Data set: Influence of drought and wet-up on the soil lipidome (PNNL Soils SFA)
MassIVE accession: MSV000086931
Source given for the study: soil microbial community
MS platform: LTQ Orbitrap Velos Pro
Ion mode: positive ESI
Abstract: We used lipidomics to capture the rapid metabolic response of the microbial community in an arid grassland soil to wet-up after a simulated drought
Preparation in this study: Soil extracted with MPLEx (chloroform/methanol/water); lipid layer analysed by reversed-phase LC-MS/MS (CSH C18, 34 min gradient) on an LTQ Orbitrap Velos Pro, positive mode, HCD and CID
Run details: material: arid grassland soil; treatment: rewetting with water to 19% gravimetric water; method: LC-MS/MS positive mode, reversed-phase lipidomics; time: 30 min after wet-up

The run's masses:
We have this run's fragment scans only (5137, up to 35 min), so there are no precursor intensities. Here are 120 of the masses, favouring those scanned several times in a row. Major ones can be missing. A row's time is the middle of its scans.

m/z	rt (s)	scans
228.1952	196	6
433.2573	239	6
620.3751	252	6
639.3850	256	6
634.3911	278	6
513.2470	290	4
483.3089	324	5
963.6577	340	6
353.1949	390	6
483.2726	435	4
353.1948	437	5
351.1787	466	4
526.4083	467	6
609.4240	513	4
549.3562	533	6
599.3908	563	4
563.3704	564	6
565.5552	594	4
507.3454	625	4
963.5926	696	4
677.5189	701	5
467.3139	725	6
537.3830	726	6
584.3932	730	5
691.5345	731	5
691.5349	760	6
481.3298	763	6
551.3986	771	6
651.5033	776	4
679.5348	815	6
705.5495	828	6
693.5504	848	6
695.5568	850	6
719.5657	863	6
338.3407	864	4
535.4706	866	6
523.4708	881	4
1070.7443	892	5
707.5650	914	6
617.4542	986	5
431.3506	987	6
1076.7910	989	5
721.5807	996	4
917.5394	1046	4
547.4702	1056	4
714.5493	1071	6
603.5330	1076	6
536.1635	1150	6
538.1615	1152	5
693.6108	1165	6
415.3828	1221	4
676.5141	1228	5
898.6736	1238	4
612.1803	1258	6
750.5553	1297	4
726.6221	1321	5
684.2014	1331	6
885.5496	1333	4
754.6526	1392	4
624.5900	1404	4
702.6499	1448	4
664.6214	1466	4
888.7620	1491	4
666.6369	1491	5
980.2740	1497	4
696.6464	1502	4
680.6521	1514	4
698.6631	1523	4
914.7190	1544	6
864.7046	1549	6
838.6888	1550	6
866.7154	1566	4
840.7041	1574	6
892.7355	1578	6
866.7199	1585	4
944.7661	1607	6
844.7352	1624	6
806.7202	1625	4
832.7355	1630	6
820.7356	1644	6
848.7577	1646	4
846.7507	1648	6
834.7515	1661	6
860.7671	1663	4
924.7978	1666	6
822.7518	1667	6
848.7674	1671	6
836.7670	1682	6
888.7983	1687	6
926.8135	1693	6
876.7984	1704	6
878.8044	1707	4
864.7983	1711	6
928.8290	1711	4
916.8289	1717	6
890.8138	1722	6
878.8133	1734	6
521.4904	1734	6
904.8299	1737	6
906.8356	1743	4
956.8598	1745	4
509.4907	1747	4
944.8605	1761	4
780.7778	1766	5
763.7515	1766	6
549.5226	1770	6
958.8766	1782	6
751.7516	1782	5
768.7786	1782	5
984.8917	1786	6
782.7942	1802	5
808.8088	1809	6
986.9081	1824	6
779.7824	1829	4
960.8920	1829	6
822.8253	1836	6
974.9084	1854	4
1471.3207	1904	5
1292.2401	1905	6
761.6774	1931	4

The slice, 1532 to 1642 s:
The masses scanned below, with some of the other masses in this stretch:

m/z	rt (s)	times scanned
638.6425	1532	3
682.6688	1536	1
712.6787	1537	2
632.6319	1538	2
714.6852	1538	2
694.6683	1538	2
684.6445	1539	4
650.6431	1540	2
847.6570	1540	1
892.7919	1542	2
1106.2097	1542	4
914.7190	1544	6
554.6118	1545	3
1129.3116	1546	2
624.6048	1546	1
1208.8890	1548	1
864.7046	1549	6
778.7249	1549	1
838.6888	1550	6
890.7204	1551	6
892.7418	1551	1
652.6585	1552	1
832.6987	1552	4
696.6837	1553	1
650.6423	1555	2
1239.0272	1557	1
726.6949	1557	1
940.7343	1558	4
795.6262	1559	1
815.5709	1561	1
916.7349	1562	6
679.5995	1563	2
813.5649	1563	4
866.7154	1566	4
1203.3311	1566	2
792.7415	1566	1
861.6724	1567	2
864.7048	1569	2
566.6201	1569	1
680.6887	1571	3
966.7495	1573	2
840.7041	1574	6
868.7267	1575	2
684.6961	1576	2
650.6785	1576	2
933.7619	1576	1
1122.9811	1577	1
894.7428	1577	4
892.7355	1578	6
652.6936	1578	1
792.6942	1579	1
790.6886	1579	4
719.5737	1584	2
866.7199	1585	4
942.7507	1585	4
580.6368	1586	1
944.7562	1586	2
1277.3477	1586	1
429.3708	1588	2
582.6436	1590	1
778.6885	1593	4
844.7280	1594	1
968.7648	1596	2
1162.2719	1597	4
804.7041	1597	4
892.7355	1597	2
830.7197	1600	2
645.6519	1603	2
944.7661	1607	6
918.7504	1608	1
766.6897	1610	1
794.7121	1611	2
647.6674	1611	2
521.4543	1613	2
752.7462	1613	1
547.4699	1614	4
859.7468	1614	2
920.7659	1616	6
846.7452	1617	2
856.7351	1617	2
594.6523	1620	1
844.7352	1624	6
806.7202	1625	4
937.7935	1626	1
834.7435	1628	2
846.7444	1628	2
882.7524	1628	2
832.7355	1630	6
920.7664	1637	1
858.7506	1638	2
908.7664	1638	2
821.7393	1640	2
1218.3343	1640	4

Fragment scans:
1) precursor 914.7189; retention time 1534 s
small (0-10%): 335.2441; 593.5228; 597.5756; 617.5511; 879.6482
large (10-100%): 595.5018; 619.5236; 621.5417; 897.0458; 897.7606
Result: The ion is C59H96NO6+. This scan alone may not settle the call.

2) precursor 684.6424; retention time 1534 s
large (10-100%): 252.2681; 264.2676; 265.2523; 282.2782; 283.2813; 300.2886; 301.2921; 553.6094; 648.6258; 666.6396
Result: Likely formula C42H85NO5 ([M+H]+, ion C42H86NO5+). (p = 0.92) Class: Sphingolipids.

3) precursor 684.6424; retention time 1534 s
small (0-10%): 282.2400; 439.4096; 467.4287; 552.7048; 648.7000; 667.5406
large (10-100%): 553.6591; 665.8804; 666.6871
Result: Likely inorganic or metal-containing ion. (p = 0.80)

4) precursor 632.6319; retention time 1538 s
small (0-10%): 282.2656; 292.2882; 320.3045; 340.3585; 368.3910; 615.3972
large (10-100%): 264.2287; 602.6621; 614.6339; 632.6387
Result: Ion formula probably C42H82NO2+. This ion alone may not settle the call. Much of the strong signal is not assigned to this ion.

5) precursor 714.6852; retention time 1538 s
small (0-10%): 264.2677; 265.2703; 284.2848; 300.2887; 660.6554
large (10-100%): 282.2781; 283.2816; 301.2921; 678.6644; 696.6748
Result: Precursor loses H2O to 696.6748, 2 H2O to 678.6644. The ion is C44H90NO5+. The selected precursor is its M+2 isotope peak.

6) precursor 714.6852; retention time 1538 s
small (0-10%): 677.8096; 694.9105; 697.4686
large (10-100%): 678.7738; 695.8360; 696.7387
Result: Ion formula probably C44H90NO5+. The selected precursor is its M+2 isotope peak.

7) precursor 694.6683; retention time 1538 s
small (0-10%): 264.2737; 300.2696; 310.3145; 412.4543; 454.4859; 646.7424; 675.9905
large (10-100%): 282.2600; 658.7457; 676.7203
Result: The ion is C44H88NO4+. This scan alone may not settle the call. Much of the strong signal is not assigned to this ion.

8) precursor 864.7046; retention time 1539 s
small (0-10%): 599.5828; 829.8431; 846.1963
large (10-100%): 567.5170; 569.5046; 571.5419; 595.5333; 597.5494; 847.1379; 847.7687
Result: Ion formula probably C55H94NO6+. Much of the strong signal is not assigned to this ion.

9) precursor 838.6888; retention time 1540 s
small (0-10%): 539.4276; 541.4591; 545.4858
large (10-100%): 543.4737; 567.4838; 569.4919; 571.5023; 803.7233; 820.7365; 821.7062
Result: Ion formula probably C53H92NO6+. Much of the strong signal is not assigned to this ion.

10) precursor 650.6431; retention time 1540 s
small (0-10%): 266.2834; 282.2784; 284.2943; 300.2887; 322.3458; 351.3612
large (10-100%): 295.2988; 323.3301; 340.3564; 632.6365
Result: Likely formula C42H83NO3 ([M+H]+, ion C42H84NO3+). (p = 0.88) Class: Sphingolipids.

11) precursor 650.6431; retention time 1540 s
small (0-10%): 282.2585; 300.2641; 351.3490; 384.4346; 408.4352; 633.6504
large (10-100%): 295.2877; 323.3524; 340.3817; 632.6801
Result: Ion formula probably C42H84NO3+. This scan alone may not settle the call.

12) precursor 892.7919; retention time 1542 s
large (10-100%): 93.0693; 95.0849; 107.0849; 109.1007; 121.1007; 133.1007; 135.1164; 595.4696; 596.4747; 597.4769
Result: Small ions: 135.1164 C10H15+, 121.1007 C9H13+, 107.0849 C8H11+, 95.0849 C7H11+, 93.0693 C7H9+.

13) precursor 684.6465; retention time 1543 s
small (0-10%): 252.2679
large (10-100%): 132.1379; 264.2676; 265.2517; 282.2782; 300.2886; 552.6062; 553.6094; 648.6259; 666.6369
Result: Precursor loses H2O to 666.6369, 2 H2O to 648.6259, C5H8O4 to 552.6062. The ion is C42H86NO5+. (p = 0.92) Class: Sphingolipids.

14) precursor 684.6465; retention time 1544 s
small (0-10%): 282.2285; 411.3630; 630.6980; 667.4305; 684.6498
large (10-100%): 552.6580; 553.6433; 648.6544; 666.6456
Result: Ion formula probably C42H86NO5+.

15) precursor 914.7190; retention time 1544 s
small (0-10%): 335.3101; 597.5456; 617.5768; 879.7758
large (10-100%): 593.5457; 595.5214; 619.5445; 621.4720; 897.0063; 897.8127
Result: Ion formula probably C59H96NO6+.

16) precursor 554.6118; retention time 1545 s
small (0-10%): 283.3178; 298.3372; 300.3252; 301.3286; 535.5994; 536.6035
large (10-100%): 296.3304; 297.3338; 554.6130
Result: Precursor loses H2O to 536.6035. Ion formula probably C37H78NO+. The selected precursor is its M+2 isotope peak.

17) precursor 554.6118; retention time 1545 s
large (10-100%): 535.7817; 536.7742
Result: Ion formula probably C37H78NO+. The selected precursor is its M+2 isotope peak.

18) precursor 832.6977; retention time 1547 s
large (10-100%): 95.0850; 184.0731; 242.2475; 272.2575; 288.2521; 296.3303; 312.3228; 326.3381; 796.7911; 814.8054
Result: Small ions: 95.0850 C7H11+.

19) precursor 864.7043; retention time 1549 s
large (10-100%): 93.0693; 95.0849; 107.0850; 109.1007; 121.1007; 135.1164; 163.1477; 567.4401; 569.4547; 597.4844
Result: triacylglycerol; TG 52:8; C55H90O6; [M+NH4]+.

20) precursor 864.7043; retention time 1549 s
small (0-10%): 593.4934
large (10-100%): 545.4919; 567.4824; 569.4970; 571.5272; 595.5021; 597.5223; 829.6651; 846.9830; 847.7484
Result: Precursor loses H2O + NH3 to 829.6651. Ion formula probably C55H94NO6+. This scan alone may not settle the call.

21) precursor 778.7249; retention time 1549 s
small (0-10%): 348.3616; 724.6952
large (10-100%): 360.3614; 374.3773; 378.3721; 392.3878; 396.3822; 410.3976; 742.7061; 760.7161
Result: Precursor loses H2O to 760.7161, 2 H2O to 742.7061. A weak lead: Cer 49:2;O4, C49H95NO5, [M+H]+. (p = 0.65)

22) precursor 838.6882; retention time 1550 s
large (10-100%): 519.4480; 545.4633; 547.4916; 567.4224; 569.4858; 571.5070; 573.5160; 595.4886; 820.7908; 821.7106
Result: Ion formula probably C53H92NO6+.

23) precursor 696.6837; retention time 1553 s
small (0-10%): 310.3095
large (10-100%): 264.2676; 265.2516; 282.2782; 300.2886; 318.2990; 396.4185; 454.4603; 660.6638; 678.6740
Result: Precursor loses H2O to 678.6740, 2 H2O to 660.6638. A weak lead: Cer 44:0;O3, C44H89NO4, [M+H]+. (p = 0.66)

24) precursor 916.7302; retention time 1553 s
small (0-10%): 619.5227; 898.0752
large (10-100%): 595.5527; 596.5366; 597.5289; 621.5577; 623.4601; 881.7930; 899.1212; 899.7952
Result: Ion formula probably C59H96NO6+. The selected precursor is its M+2 isotope peak.

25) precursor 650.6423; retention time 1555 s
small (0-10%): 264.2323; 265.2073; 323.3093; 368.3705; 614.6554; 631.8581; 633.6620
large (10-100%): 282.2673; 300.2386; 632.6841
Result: Ion formula probably C42H84NO3+. This scan alone may not settle the call.

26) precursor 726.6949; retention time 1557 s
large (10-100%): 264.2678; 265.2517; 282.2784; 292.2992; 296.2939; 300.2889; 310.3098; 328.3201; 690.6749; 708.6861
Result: Precursor loses H2O to 708.6861, 2 H2O to 690.6749. Probably Cer 45:0;O4, C45H91NO5, as [M+H]+. (p = 0.89)

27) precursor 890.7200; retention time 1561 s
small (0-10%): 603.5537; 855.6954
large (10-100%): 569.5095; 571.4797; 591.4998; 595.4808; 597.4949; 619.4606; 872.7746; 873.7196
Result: Ion formula probably C57H96NO6+. (p = 0.83) Class: Glycerolipids.

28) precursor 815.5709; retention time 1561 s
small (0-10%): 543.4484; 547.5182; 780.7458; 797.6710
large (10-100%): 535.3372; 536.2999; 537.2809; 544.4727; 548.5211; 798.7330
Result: Ion formula probably C53H73N4O3+. The selected precursor is its M+2 isotope peak.

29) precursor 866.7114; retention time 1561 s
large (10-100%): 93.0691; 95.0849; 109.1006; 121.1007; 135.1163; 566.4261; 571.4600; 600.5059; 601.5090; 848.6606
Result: Ion formula probably C55H94NO6+. The selected precursor is its M+2 isotope peak. (p = 0.67)

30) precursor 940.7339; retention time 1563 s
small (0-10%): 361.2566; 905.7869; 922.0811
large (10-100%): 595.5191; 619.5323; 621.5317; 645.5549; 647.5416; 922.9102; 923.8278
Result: Ion formula probably C61H98NO6+. (p = 0.58)

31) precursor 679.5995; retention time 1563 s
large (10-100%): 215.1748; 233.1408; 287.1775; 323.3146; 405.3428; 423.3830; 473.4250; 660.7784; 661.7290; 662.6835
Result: Ion formula probably C46H79O3+. This scan alone may not settle the call.

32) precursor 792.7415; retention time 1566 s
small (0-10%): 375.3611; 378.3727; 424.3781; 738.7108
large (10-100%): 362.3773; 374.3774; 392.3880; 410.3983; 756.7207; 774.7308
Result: Precursor loses H2O to 774.7308, 2 H2O to 756.7207. A weak lead: Cer 50:2;O4, C50H97NO5, [M+H]+. (p = 0.69)

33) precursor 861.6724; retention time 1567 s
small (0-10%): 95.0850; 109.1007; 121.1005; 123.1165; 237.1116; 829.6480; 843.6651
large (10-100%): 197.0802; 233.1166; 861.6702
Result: Precursor loses H2O to 843.6651, CH4O to 829.6480. Small ions: 123.1165 C9H15+, 121.1005 C9H13+, 109.1007 C8H13+, 95.0850 C7H11+.

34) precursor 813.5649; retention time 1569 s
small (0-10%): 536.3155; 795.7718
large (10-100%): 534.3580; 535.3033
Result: Likely formula C53H72N4O3 ([M+H]+, ion C53H73N4O3+). This scan alone may not settle the call. (p = 0.77).
Possible structures for C53H72N4O3 [M+H]+ (probability):
C=CC1=C(C)C2=NC1=CC1=NC(=CC3=C(C)C4=C(O)CC(=C5NC(=C2)C(C)C5CCC(=O)OCC=C(C)CCCC(C)CCCC(C)CCCC(C)C)C4=N3)C(CC)=C1C 0.33
something else 0.67

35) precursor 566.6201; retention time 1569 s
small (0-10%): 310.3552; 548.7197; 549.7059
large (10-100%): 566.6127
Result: Likely inorganic or metal-containing ion. This scan alone may not settle the call. (p = 0.78)

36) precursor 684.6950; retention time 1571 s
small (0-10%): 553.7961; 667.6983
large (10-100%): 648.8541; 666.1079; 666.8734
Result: Likely inorganic or metal-containing ion. (p = 0.65)

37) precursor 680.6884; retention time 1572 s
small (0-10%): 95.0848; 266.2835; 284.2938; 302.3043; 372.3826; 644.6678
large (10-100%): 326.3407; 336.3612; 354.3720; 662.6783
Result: Precursor loses H2O to 662.6783. Probably Cer 44:0;O2, C44H89NO3, as [M+H]+. (p = 0.87)

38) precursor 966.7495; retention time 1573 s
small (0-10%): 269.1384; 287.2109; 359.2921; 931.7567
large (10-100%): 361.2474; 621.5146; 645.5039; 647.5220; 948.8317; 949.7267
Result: Precursor loses NH3 to 949.7267. Ion formula probably C63H100NO6+.

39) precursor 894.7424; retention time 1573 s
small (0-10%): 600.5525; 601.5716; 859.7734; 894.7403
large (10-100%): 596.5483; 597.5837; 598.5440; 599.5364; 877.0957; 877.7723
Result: Ion formula probably C57H98NO6+. The selected precursor is its M+2 isotope peak.

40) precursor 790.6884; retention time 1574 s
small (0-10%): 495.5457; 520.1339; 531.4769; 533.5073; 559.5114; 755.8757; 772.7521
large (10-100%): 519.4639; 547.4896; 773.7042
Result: The ion is C49H92NO6+. (p = 0.97) Class: Glycerolipids. This scan alone may not settle the call.

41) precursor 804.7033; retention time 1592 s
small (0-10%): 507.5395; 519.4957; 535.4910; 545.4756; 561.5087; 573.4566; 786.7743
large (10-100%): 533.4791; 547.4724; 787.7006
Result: The ion is C50H94NO6+. (p = 0.92) Class: Glycerolipids.

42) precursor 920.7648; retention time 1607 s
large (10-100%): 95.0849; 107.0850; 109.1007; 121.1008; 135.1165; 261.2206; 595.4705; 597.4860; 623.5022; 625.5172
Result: Level 3: TG 56:8 | C59H98O6 | [M+NH4]+.

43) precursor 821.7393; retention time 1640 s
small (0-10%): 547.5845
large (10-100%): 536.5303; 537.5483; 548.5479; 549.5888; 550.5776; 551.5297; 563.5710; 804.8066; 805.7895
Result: Ion formula probably C51H98NO6+. The selected precursor is its M+1 isotope peak.

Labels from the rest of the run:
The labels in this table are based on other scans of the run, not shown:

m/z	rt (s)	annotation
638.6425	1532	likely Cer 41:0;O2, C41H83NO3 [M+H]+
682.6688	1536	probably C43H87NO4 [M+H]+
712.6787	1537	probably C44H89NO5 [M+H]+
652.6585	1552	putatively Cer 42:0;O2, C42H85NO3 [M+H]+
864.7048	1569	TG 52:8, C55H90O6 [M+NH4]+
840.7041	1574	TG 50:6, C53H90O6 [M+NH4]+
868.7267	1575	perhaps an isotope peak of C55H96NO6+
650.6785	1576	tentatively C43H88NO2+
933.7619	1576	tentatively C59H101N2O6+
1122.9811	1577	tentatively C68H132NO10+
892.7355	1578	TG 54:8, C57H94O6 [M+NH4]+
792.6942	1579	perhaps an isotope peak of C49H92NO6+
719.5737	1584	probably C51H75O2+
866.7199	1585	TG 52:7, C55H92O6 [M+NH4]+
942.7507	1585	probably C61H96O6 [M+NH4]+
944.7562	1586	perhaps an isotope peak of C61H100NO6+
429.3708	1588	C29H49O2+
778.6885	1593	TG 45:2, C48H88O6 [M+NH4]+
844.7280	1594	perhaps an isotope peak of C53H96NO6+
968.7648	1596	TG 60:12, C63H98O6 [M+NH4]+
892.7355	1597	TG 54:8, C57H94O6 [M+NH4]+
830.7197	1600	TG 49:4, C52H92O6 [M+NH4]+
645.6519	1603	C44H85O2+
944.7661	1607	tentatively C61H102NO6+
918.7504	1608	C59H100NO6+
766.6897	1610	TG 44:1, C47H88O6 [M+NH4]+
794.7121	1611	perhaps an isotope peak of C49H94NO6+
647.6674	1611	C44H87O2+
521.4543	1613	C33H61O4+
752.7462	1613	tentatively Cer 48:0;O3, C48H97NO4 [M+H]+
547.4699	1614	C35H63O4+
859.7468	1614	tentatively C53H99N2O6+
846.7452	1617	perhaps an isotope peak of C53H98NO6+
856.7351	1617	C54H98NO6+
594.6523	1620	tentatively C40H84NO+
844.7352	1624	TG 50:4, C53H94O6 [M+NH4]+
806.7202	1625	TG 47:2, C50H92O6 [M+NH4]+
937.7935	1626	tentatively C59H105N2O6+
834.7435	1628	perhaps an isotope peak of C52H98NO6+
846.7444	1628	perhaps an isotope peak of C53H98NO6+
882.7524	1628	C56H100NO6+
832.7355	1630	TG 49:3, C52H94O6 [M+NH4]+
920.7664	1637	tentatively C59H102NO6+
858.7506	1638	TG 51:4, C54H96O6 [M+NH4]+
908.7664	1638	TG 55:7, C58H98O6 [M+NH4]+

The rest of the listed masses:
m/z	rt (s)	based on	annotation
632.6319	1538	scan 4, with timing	probably [M+H-H2O]+ of the molecule that gives 650.6431 (C42H83NO3)
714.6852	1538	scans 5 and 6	perhaps an isotope peak of C44H90NO5+
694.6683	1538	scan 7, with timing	probably [M+H-H2O]+ of the molecule that gives 712.6787 (C44H89NO5)
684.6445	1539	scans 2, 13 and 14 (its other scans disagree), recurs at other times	probably C42H85NO5 [M+H]+ (perhaps background, or a peak's tail)
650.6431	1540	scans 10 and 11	probably C42H83NO3 [M+H]+
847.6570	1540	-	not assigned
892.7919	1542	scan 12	not assigned
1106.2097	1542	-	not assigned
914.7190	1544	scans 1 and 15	probably C59H96NO6+
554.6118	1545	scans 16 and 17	perhaps an isotope peak of C37H78NO+
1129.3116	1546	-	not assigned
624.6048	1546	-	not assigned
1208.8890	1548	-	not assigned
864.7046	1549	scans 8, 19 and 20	TG 52:8, C55H90O6 [M+NH4]+
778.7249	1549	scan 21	tentatively Cer 49:2;O4, C49H95NO5 [M+H]+
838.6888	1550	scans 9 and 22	tentatively C53H92NO6+ (the spectrum may be mixed)
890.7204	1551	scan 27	tentatively C57H96NO6+
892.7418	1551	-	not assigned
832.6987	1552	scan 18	not assigned
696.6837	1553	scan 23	tentatively Cer 44:0;O3, C44H89NO4 [M+H]+
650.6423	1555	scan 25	tentatively C42H84NO3+
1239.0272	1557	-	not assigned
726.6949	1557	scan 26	likely Cer 45:0;O4, C45H91NO5 [M+H]+
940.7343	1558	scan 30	tentatively C61H98NO6+
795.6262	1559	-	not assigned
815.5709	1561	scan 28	perhaps an isotope peak of C53H73N4O3+
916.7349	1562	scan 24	perhaps an isotope peak of C59H96NO6+
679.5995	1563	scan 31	tentatively C46H79O3+
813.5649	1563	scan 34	probably C53H72N4O3 [M+H]+
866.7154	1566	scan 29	perhaps an isotope peak of C55H94NO6+
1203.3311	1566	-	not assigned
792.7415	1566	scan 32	tentatively Cer 50:2;O4, C50H97NO5 [M+H]+
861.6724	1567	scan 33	not assigned
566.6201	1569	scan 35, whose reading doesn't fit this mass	not assigned
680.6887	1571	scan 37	likely Cer 44:0;O2, C44H89NO3 [M+H]+
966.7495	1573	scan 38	tentatively C63H100NO6+
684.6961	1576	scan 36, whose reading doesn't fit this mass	not assigned
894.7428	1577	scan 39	perhaps an isotope peak of C57H98NO6+
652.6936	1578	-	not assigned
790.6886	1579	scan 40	probably C49H92NO6+
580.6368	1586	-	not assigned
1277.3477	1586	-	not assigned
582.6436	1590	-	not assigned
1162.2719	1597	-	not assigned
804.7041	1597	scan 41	C50H94NO6+
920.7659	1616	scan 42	TG 56:8, C59H98O6 [M+NH4]+
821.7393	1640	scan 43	perhaps an isotope peak of C51H98NO6+
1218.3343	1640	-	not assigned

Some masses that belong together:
- At 1537 s, 2 masses probably come from one molecule, C44H89NO5: 712.6787 [M+H]+ and 694.6683 [M+H-H2O]+.
- At 1540 s, 2 masses probably come from one molecule, C42H83NO3: 650.6431 [M+H]+ and 632.6319 [M+H-H2O]+.